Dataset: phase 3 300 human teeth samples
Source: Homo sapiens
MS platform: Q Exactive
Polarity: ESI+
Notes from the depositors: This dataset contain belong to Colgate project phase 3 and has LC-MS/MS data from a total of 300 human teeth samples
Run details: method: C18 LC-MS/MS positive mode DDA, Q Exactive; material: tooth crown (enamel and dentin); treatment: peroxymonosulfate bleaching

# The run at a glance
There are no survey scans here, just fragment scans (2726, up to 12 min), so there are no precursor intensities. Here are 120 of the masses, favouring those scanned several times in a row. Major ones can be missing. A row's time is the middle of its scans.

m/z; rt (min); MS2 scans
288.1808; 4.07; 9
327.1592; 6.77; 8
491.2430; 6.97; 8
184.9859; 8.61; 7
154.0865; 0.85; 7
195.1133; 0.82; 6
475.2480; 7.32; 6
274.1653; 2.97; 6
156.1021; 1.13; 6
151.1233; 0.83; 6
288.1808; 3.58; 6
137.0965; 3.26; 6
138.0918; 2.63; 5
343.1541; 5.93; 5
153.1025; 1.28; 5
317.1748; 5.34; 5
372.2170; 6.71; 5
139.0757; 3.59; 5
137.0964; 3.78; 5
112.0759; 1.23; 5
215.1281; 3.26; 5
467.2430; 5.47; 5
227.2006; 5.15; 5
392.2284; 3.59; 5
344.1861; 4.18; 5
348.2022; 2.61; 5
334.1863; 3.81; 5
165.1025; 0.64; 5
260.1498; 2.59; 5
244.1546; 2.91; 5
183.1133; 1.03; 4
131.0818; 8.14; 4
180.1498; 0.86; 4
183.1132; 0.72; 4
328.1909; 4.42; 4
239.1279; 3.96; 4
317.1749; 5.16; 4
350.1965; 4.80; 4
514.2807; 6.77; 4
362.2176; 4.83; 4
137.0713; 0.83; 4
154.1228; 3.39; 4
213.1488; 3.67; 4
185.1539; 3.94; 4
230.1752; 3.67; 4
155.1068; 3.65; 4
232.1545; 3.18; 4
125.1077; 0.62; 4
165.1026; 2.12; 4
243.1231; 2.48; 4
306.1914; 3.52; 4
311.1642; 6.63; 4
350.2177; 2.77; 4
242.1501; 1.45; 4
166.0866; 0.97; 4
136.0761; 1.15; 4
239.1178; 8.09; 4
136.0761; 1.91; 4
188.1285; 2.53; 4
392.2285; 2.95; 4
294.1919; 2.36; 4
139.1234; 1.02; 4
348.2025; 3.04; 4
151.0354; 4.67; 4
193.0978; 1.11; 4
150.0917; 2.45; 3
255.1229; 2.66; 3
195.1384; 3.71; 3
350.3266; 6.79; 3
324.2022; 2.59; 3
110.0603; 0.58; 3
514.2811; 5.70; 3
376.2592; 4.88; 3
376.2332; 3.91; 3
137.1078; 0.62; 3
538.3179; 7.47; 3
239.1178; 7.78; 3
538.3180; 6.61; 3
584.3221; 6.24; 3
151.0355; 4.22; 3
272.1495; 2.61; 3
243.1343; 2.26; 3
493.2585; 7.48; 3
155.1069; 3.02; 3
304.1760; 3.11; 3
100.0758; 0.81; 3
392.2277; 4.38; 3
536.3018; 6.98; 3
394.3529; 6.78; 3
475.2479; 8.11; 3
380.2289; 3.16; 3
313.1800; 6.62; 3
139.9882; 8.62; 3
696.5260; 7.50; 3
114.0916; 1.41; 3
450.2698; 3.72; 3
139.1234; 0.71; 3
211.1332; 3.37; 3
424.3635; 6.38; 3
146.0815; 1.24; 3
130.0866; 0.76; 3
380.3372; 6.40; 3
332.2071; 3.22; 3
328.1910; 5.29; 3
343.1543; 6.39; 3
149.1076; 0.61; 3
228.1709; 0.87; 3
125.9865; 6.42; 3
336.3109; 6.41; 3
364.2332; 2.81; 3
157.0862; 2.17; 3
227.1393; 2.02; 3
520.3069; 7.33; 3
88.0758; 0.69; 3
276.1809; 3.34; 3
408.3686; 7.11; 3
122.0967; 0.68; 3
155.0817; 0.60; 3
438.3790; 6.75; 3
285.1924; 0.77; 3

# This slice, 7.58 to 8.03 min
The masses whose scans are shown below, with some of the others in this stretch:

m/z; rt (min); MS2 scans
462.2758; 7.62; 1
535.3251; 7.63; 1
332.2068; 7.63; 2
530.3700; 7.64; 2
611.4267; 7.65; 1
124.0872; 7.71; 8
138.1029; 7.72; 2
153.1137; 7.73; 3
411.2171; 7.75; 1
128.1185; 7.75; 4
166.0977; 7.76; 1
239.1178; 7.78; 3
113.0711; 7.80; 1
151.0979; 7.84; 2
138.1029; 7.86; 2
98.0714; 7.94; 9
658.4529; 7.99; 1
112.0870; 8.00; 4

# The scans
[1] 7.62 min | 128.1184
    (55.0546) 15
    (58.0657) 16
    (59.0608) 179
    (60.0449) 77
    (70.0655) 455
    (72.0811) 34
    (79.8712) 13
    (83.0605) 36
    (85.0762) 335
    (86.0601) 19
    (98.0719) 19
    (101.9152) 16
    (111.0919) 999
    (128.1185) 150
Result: The ion is C6H14N3+.
Assigned peaks:
59.0608 = C2H7N2+ (loss of C4H7N)
70.0655 = C4H8N+ (loss of C2H6N2)
85.0762 = C4H9N2+ (loss of C2H5N)
111.0919 = C6H11N2+ (loss of NH3)
128.1185 = precursor
Ranked candidates for C6H13N3 [M+H]+:
2-(2-methyl-4,5-dihydroimidazol-1-yl)ethanamine, CC1=NCCN1CCN, p=0.10
other, p=0.90

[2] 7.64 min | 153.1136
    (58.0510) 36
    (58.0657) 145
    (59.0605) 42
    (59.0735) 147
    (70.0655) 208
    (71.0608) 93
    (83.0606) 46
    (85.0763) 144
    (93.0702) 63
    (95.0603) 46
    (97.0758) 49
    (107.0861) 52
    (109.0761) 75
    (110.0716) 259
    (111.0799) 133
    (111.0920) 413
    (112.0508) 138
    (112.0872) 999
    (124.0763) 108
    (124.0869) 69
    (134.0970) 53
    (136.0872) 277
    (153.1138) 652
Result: The ion is C7H13N4+.
Assigned peaks:
58.0657 = C3H8N+ (loss of C4H5N3)
59.0605 = C2H7N2+ (loss of C5H6N2)
70.0655 = C4H8N+ (loss of C3H5N3)
71.0608 = C3H7N2+ (loss of C4H6N2)
83.0606 = C4H7N2+ (loss of C3H6N2)
85.0763 = C4H9N2+ (loss of C3H4N2)
95.0603 = C5H7N2+ (loss of C2H6N2)
97.0758 = C5H9N2+ (loss of C2H4N2)
109.0761 = C6H9N2+ (loss of CH4N2)
110.0716 = C5H8N3+ (loss of C2H5N)
111.0920 = C6H11N2+ (loss of CH2N2)
112.0872 = C5H10N3+ (loss of C2H3N)
124.0869 = C6H10N3+ (loss of CH3N)
136.0872 = C7H10N3+ (loss of NH3)
153.1138 = precursor

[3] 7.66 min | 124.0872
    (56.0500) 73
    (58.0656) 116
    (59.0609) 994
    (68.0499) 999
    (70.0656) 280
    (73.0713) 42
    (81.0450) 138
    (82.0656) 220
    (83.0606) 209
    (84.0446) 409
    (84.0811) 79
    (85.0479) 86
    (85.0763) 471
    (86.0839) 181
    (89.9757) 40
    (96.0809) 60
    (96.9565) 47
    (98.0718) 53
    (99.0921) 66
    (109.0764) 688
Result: The ion is C6H10N3+.
Assigned peaks:
56.0500 = C3H6N+ (loss of C3H4N2)
58.0656 = C3H8N+ (loss of C3H2N2)
59.0609 = C2H7N2+ (loss of C4H3N)
68.0499 = C4H6N+ (loss of C2H4N2)
70.0656 = C4H8N+ (loss of C2H2N2)
81.0450 = C4H5N2+ (loss of C2H5N)
82.0656 = C5H8N+ (loss of CH2N2)
83.0606 = C4H7N2+ (loss of C2H3N)
84.0811 = C5H10N+ (loss of CN2)
85.0763 = C4H9N2+ (loss of C2HN)
98.0718 = C4H8N3+ (loss of C2H2)

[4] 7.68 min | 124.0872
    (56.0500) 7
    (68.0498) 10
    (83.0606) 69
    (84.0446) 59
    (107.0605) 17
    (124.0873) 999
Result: The ion is C6H10N3+. Class: Diazines.
Assigned peaks:
56.0500 = C3H6N+ (loss of C3H4N2)
68.0498 = C4H6N+ (loss of C2H4N2)
83.0606 = C4H7N2+ (loss of C2H3N)
107.0605 = C6H7N2+ (loss of NH3)
124.0873 = precursor

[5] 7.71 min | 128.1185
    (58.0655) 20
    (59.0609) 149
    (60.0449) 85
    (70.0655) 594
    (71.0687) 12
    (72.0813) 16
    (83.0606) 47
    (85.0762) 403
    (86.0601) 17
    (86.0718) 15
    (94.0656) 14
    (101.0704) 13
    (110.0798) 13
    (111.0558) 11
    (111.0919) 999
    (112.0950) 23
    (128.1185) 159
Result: The ion is C6H14N3+.
Assigned peaks:
59.0609 = C2H7N2+ (loss of C4H7N)
70.0655 = C4H8N+ (loss of C2H6N2)
83.0606 = C4H7N2+ (loss of C2H7N)
85.0762 = C4H9N2+ (loss of C2H5N)
111.0919 = C6H11N2+ (loss of NH3)
128.1185 = precursor
Ranked candidates for C6H13N3 [M+H]+:
2-(2-methyl-4,5-dihydroimidazol-1-yl)ethanamine, CC1=NCCN1CCN, p=0.10
other, p=0.90

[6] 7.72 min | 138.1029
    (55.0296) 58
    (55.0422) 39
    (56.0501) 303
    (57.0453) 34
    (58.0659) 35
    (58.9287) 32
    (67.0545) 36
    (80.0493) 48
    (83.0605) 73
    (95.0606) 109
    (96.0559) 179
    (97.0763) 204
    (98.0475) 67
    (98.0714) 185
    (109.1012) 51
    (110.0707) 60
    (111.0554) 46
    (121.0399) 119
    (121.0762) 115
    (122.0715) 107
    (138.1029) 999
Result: The ion is C7H12N3+.
Assigned peaks:
55.0296 = C2H3N2+ (loss of C5H9N)
56.0501 = C3H6N+ (loss of C4H6N2)
57.0453 = C2H5N2+ (loss of C5H7N)
58.0659 = C3H8N+ (loss of C4H4N2)
67.0545 = C5H7+ (loss of C2H5N3)
80.0493 = C5H6N+ (loss of C2H6N2)
83.0605 = C4H7N2+ (loss of C3H5N)
95.0606 = C5H7N2+ (loss of C2H5N)
96.0559 = C4H6N3+ (loss of C3H6)
97.0763 = C5H9N2+ (loss of C2H3N)
98.0714 = C4H8N3+ (loss of C3H4)
110.0707 = C5H8N3+ (loss of C2H4)
121.0762 = C7H9N2+ (loss of NH3)
122.0715 = C6H8N3+ (loss of CH4)
138.1029 = precursor

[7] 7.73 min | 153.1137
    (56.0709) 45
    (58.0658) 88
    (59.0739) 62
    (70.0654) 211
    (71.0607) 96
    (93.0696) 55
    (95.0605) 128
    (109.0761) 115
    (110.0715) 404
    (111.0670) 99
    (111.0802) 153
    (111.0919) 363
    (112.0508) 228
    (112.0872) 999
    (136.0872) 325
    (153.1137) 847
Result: The ion is C7H13N4+.
Assigned peaks:
58.0658 = C3H8N+ (loss of C4H5N3)
70.0654 = C4H8N+ (loss of C3H5N3)
71.0607 = C3H7N2+ (loss of C4H6N2)
95.0605 = C5H7N2+ (loss of C2H6N2)
109.0761 = C6H9N2+ (loss of CH4N2)
110.0715 = C5H8N3+ (loss of C2H5N)
111.0670 = C4H7N4+ (loss of C3H6)
111.0919 = C6H11N2+ (loss of CH2N2)
112.0872 = C5H10N3+ (loss of C2H3N)
136.0872 = C7H10N3+ (loss of NH3)
153.1137 = precursor

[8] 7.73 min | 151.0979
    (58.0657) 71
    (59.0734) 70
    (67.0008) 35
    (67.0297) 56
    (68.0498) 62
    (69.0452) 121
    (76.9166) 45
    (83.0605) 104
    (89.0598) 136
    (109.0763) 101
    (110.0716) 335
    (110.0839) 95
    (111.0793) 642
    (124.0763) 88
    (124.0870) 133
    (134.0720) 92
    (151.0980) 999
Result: The ion is C7H11N4+.
Assigned peaks:
58.0657 = C3H8N+ (loss of C4H3N3)
67.0297 = C3H3N2+ (loss of C4H8N2)
68.0498 = C4H6N+ (loss of C3H5N3)
69.0452 = C3H5N2+ (loss of C4H6N2)
83.0605 = C4H7N2+ (loss of C3H4N2)
109.0763 = C6H9N2+ (loss of CH2N2)
110.0716 = C5H8N3+ (loss of C2H3N)
124.0870 = C6H10N3+ (loss of HCN)
134.0720 = C7H8N3+ (loss of NH3)
151.0980 = precursor

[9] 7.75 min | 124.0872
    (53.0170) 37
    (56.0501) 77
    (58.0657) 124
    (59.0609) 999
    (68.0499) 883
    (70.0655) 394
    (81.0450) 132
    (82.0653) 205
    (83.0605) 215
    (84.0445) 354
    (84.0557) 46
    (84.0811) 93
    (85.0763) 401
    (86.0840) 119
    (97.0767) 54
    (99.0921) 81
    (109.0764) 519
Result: The ion is C6H10N3+.
Assigned peaks:
56.0501 = C3H6N+ (loss of C3H4N2)
58.0657 = C3H8N+ (loss of C3H2N2)
59.0609 = C2H7N2+ (loss of C4H3N)
68.0499 = C4H6N+ (loss of C2H4N2)
70.0655 = C4H8N+ (loss of C2H2N2)
81.0450 = C4H5N2+ (loss of C2H5N)
82.0653 = C5H8N+ (loss of CH2N2)
83.0605 = C4H7N2+ (loss of C2H3N)
84.0557 = C3H6N3+ (loss of C3H4)
84.0811 = C5H10N+ (loss of CN2)
85.0763 = C4H9N2+ (loss of C2HN)
97.0767 = C5H9N2+ (loss of HCN)

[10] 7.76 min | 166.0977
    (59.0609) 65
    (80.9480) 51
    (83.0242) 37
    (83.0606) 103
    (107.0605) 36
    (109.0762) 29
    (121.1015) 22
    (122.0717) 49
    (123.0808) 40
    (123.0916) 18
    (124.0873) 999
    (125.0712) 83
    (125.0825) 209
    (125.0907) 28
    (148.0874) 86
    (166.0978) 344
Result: Likely formula C8H11N3O ([M+H]+, ion C8H12N3O+).
Assigned peaks:
59.0609 = C2H7N2+
83.0606 = C4H7N2+ (loss of C4H5NO)
122.0717 = C6H8N3+ (loss of C2H4O)
124.0873 = C6H10N3+ (loss of C2H2O)
125.0712 = C6H9N2O+ (loss of C2H3N)
148.0874 = C8H10N3+ (loss of H2O)
166.0978 = precursor
Ranked candidates for C8H11N3O [M+H]+:
N-(2,5-dimethylpyrimidin-4-yl)acetamide, CC(=O)Nc1nc(C)ncc1C (in silico), p=0.09
CC(=O)Nc1cnc(C)nc1C (in silico), p=0.04
CC(=O)Nc1nc(C)cnc1C (in silico), p=0.04
other, p=0.83

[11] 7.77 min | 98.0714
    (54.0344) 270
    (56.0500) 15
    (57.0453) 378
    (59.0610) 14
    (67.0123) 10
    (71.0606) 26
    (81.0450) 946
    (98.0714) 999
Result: The ion is C4H8N3+.
Assigned peaks:
54.0344 = C3H4N+ (loss of CH4N2)
57.0453 = C2H5N2+ (loss of C2H3N)
81.0450 = C4H5N2+ (loss of NH3)
98.0714 = precursor

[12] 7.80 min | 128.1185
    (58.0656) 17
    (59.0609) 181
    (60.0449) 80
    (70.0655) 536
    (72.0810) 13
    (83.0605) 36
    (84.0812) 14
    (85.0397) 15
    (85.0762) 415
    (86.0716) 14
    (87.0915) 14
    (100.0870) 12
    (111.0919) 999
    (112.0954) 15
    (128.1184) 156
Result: The ion is C6H14N3+.
Assigned peaks:
59.0609 = C2H7N2+ (loss of C4H7N)
70.0655 = C4H8N+ (loss of C2H6N2)
85.0762 = C4H9N2+ (loss of C2H5N)
111.0919 = C6H11N2+ (loss of NH3)
128.1184 = precursor
Ranked candidates for C6H13N3 [M+H]+:
2-(2-methyl-4,5-dihydroimidazol-1-yl)ethanamine, CC1=NCCN1CCN, p=0.10
other, p=0.90

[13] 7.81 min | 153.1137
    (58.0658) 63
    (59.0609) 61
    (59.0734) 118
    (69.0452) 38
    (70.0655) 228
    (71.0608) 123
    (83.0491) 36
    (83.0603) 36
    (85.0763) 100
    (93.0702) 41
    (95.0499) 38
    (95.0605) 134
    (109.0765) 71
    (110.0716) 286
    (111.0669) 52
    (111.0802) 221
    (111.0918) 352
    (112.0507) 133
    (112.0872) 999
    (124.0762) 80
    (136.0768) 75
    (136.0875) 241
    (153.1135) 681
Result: The ion is C7H13N4+.
Assigned peaks:
58.0658 = C3H8N+ (loss of C4H5N3)
59.0609 = C2H7N2+ (loss of C5H6N2)
70.0655 = C4H8N+ (loss of C3H5N3)
71.0608 = C3H7N2+ (loss of C4H6N2)
85.0763 = C4H9N2+ (loss of C3H4N2)
95.0605 = C5H7N2+ (loss of C2H6N2)
109.0765 = C6H9N2+ (loss of CH4N2)
110.0716 = C5H8N3+ (loss of C2H5N)
111.0669 = C4H7N4+ (loss of C3H6)
111.0918 = C6H11N2+ (loss of CH2N2)
112.0872 = C5H10N3+ (loss of C2H3N)
136.0875 = C7H10N3+ (loss of NH3)
153.1135 = precursor

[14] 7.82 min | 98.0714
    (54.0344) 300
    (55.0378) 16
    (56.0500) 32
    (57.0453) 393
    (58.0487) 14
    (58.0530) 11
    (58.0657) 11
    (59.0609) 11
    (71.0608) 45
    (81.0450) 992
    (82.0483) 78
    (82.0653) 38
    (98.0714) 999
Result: The ion is C4H8N3+.
Assigned peaks:
54.0344 = C3H4N+ (loss of CH4N2)
57.0453 = C2H5N2+ (loss of C2H3N)
71.0608 = C3H7N2+ (loss of HCN)
81.0450 = C4H5N2+ (loss of NH3)
98.0714 = precursor

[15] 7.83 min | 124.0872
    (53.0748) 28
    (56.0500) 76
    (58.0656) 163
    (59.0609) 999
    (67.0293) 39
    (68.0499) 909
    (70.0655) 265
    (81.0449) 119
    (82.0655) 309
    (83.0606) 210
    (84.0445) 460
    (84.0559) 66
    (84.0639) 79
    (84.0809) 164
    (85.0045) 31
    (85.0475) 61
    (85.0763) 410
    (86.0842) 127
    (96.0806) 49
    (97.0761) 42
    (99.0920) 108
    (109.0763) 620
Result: The ion is C6H10N3+.
Assigned peaks:
56.0500 = C3H6N+ (loss of C3H4N2)
58.0656 = C3H8N+ (loss of C3H2N2)
59.0609 = C2H7N2+ (loss of C4H3N)
68.0499 = C4H6N+ (loss of C2H4N2)
70.0655 = C4H8N+ (loss of C2H2N2)
81.0449 = C4H5N2+ (loss of C2H5N)
82.0655 = C5H8N+ (loss of CH2N2)
83.0606 = C4H7N2+ (loss of C2H3N)
84.0559 = C3H6N3+ (loss of C3H4)
84.0809 = C5H10N+ (loss of CN2)
85.0763 = C4H9N2+ (loss of C2HN)
97.0761 = C5H9N2+ (loss of HCN)

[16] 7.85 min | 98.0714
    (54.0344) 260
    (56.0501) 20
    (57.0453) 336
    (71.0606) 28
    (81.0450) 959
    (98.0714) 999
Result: The ion is C4H8N3+.
Assigned peaks:
54.0344 = C3H4N+ (loss of CH4N2)
57.0453 = C2H5N2+ (loss of C2H3N)
81.0450 = C4H5N2+ (loss of NH3)
98.0714 = precursor

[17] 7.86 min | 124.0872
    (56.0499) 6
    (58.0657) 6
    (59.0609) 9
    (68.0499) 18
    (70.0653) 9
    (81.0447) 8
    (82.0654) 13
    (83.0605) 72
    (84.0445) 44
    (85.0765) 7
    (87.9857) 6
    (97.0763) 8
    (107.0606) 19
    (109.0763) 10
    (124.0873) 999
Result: The ion is C6H10N3+.
Assigned peaks:
56.0499 = C3H6N+ (loss of C3H4N2)
58.0657 = C3H8N+ (loss of C3H2N2)
59.0609 = C2H7N2+ (loss of C4H3N)
68.0499 = C4H6N+ (loss of C2H4N2)
70.0653 = C4H8N+ (loss of C2H2N2)
81.0447 = C4H5N2+ (loss of C2H5N)
82.0654 = C5H8N+ (loss of CH2N2)
83.0605 = C4H7N2+ (loss of C2H3N)
85.0765 = C4H9N2+ (loss of C2HN)
97.0763 = C5H9N2+ (loss of HCN)
107.0606 = C6H7N2+ (loss of NH3)
124.0873 = precursor

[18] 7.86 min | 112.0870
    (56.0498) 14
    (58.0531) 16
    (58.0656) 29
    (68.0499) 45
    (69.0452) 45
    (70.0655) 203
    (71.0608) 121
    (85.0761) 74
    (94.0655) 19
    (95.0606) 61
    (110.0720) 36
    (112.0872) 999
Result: The ion is C5H10N3+.
Assigned peaks:
56.0498 = C3H6N+ (loss of C2H4N2)
58.0656 = C3H8N+ (loss of C2H2N2)
68.0499 = C4H6N+ (loss of CH4N2)
69.0452 = C3H5N2+ (loss of C2H5N)
70.0655 = C4H8N+ (loss of CH2N2)
71.0608 = C3H7N2+ (loss of C2H3N)
85.0761 = C4H9N2+ (loss of HCN)
95.0606 = C5H7N2+ (loss of NH3)
112.0872 = precursor

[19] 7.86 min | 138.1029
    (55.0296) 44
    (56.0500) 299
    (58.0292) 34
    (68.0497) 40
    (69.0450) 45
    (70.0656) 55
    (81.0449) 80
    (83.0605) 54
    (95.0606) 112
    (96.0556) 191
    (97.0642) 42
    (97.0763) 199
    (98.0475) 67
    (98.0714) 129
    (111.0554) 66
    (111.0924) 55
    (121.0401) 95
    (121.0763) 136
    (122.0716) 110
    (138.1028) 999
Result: The ion is C7H12N3+.
Assigned peaks:
55.0296 = C2H3N2+ (loss of C5H9N)
56.0500 = C3H6N+ (loss of C4H6N2)
68.0497 = C4H6N+ (loss of C3H6N2)
69.0450 = C3H5N2+ (loss of C4H7N)
70.0656 = C4H8N+ (loss of C3H4N2)
81.0449 = C4H5N2+ (loss of C3H7N)
83.0605 = C4H7N2+ (loss of C3H5N)
95.0606 = C5H7N2+ (loss of C2H5N)
96.0556 = C4H6N3+ (loss of C3H6)
97.0763 = C5H9N2+ (loss of C2H3N)
98.0714 = C4H8N3+ (loss of C3H4)
111.0924 = C6H11N2+ (loss of HCN)
121.0763 = C7H9N2+ (loss of NH3)
122.0716 = C6H8N3+ (loss of CH4)
138.1028 = precursor

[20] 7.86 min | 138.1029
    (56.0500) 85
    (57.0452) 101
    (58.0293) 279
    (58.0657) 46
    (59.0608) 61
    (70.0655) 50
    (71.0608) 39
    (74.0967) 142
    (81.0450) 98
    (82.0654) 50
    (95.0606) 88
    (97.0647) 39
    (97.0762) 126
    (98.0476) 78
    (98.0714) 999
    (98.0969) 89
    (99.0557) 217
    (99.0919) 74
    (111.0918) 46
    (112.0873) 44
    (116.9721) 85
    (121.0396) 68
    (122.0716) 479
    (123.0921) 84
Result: The ion is C7H12N3+.
Assigned peaks:
56.0500 = C3H6N+ (loss of C4H6N2)
57.0452 = C2H5N2+ (loss of C5H7N)
58.0657 = C3H8N+ (loss of C4H4N2)
59.0608 = C2H7N2+ (loss of C5H5N)
70.0655 = C4H8N+ (loss of C3H4N2)
81.0450 = C4H5N2+ (loss of C3H7N)
82.0654 = C5H8N+ (loss of C2H4N2)
95.0606 = C5H7N2+ (loss of C2H5N)
97.0762 = C5H9N2+ (loss of C2H3N)
98.0714 = C4H8N3+ (loss of C3H4)
98.0969 = C6H12N+ (loss of CN2)
99.0919 = C5H11N2+ (loss of C2HN)
111.0918 = C6H11N2+ (loss of HCN)
112.0873 = C5H10N3+ (loss of C2H2)
122.0716 = C6H8N3+ (loss of CH4)

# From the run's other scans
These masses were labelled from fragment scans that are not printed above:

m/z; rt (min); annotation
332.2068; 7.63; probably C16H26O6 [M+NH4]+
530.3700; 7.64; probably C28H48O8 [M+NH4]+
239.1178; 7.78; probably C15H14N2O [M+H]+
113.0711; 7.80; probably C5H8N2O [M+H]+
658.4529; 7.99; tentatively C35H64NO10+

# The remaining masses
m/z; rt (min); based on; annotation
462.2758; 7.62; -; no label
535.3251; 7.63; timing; probably [M+Na]+ of the molecule that gives 530.3700 (C28H48O8)
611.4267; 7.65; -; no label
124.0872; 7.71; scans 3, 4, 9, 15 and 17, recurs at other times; C6H10N3+ (perhaps background, or a peak's tail)
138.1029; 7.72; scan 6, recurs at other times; C7H12N3+ (perhaps background, or a peak's tail)
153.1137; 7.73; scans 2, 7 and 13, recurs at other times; C7H13N4+ (perhaps background, or a peak's tail)
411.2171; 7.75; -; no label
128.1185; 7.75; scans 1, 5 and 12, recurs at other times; C6H14N3+ (perhaps background, or a peak's tail)
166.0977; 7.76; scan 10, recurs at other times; probably C8H11N3O [M+H]+ (perhaps background, or a peak's tail)
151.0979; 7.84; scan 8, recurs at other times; C7H11N4+ (perhaps background, or a peak's tail)
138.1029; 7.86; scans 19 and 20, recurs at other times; C7H12N3+ (perhaps background, or a peak's tail)
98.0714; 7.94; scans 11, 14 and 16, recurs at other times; C4H8N3+ (perhaps background, or a peak's tail)
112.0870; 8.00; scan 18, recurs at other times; C5H10N3+ (perhaps background, or a peak's tail)

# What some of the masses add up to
- At 7.64 min, 2 masses probably come from one molecule, C28H48O8: 530.3700 [M+NH4]+ and 535.3251 [M+Na]+.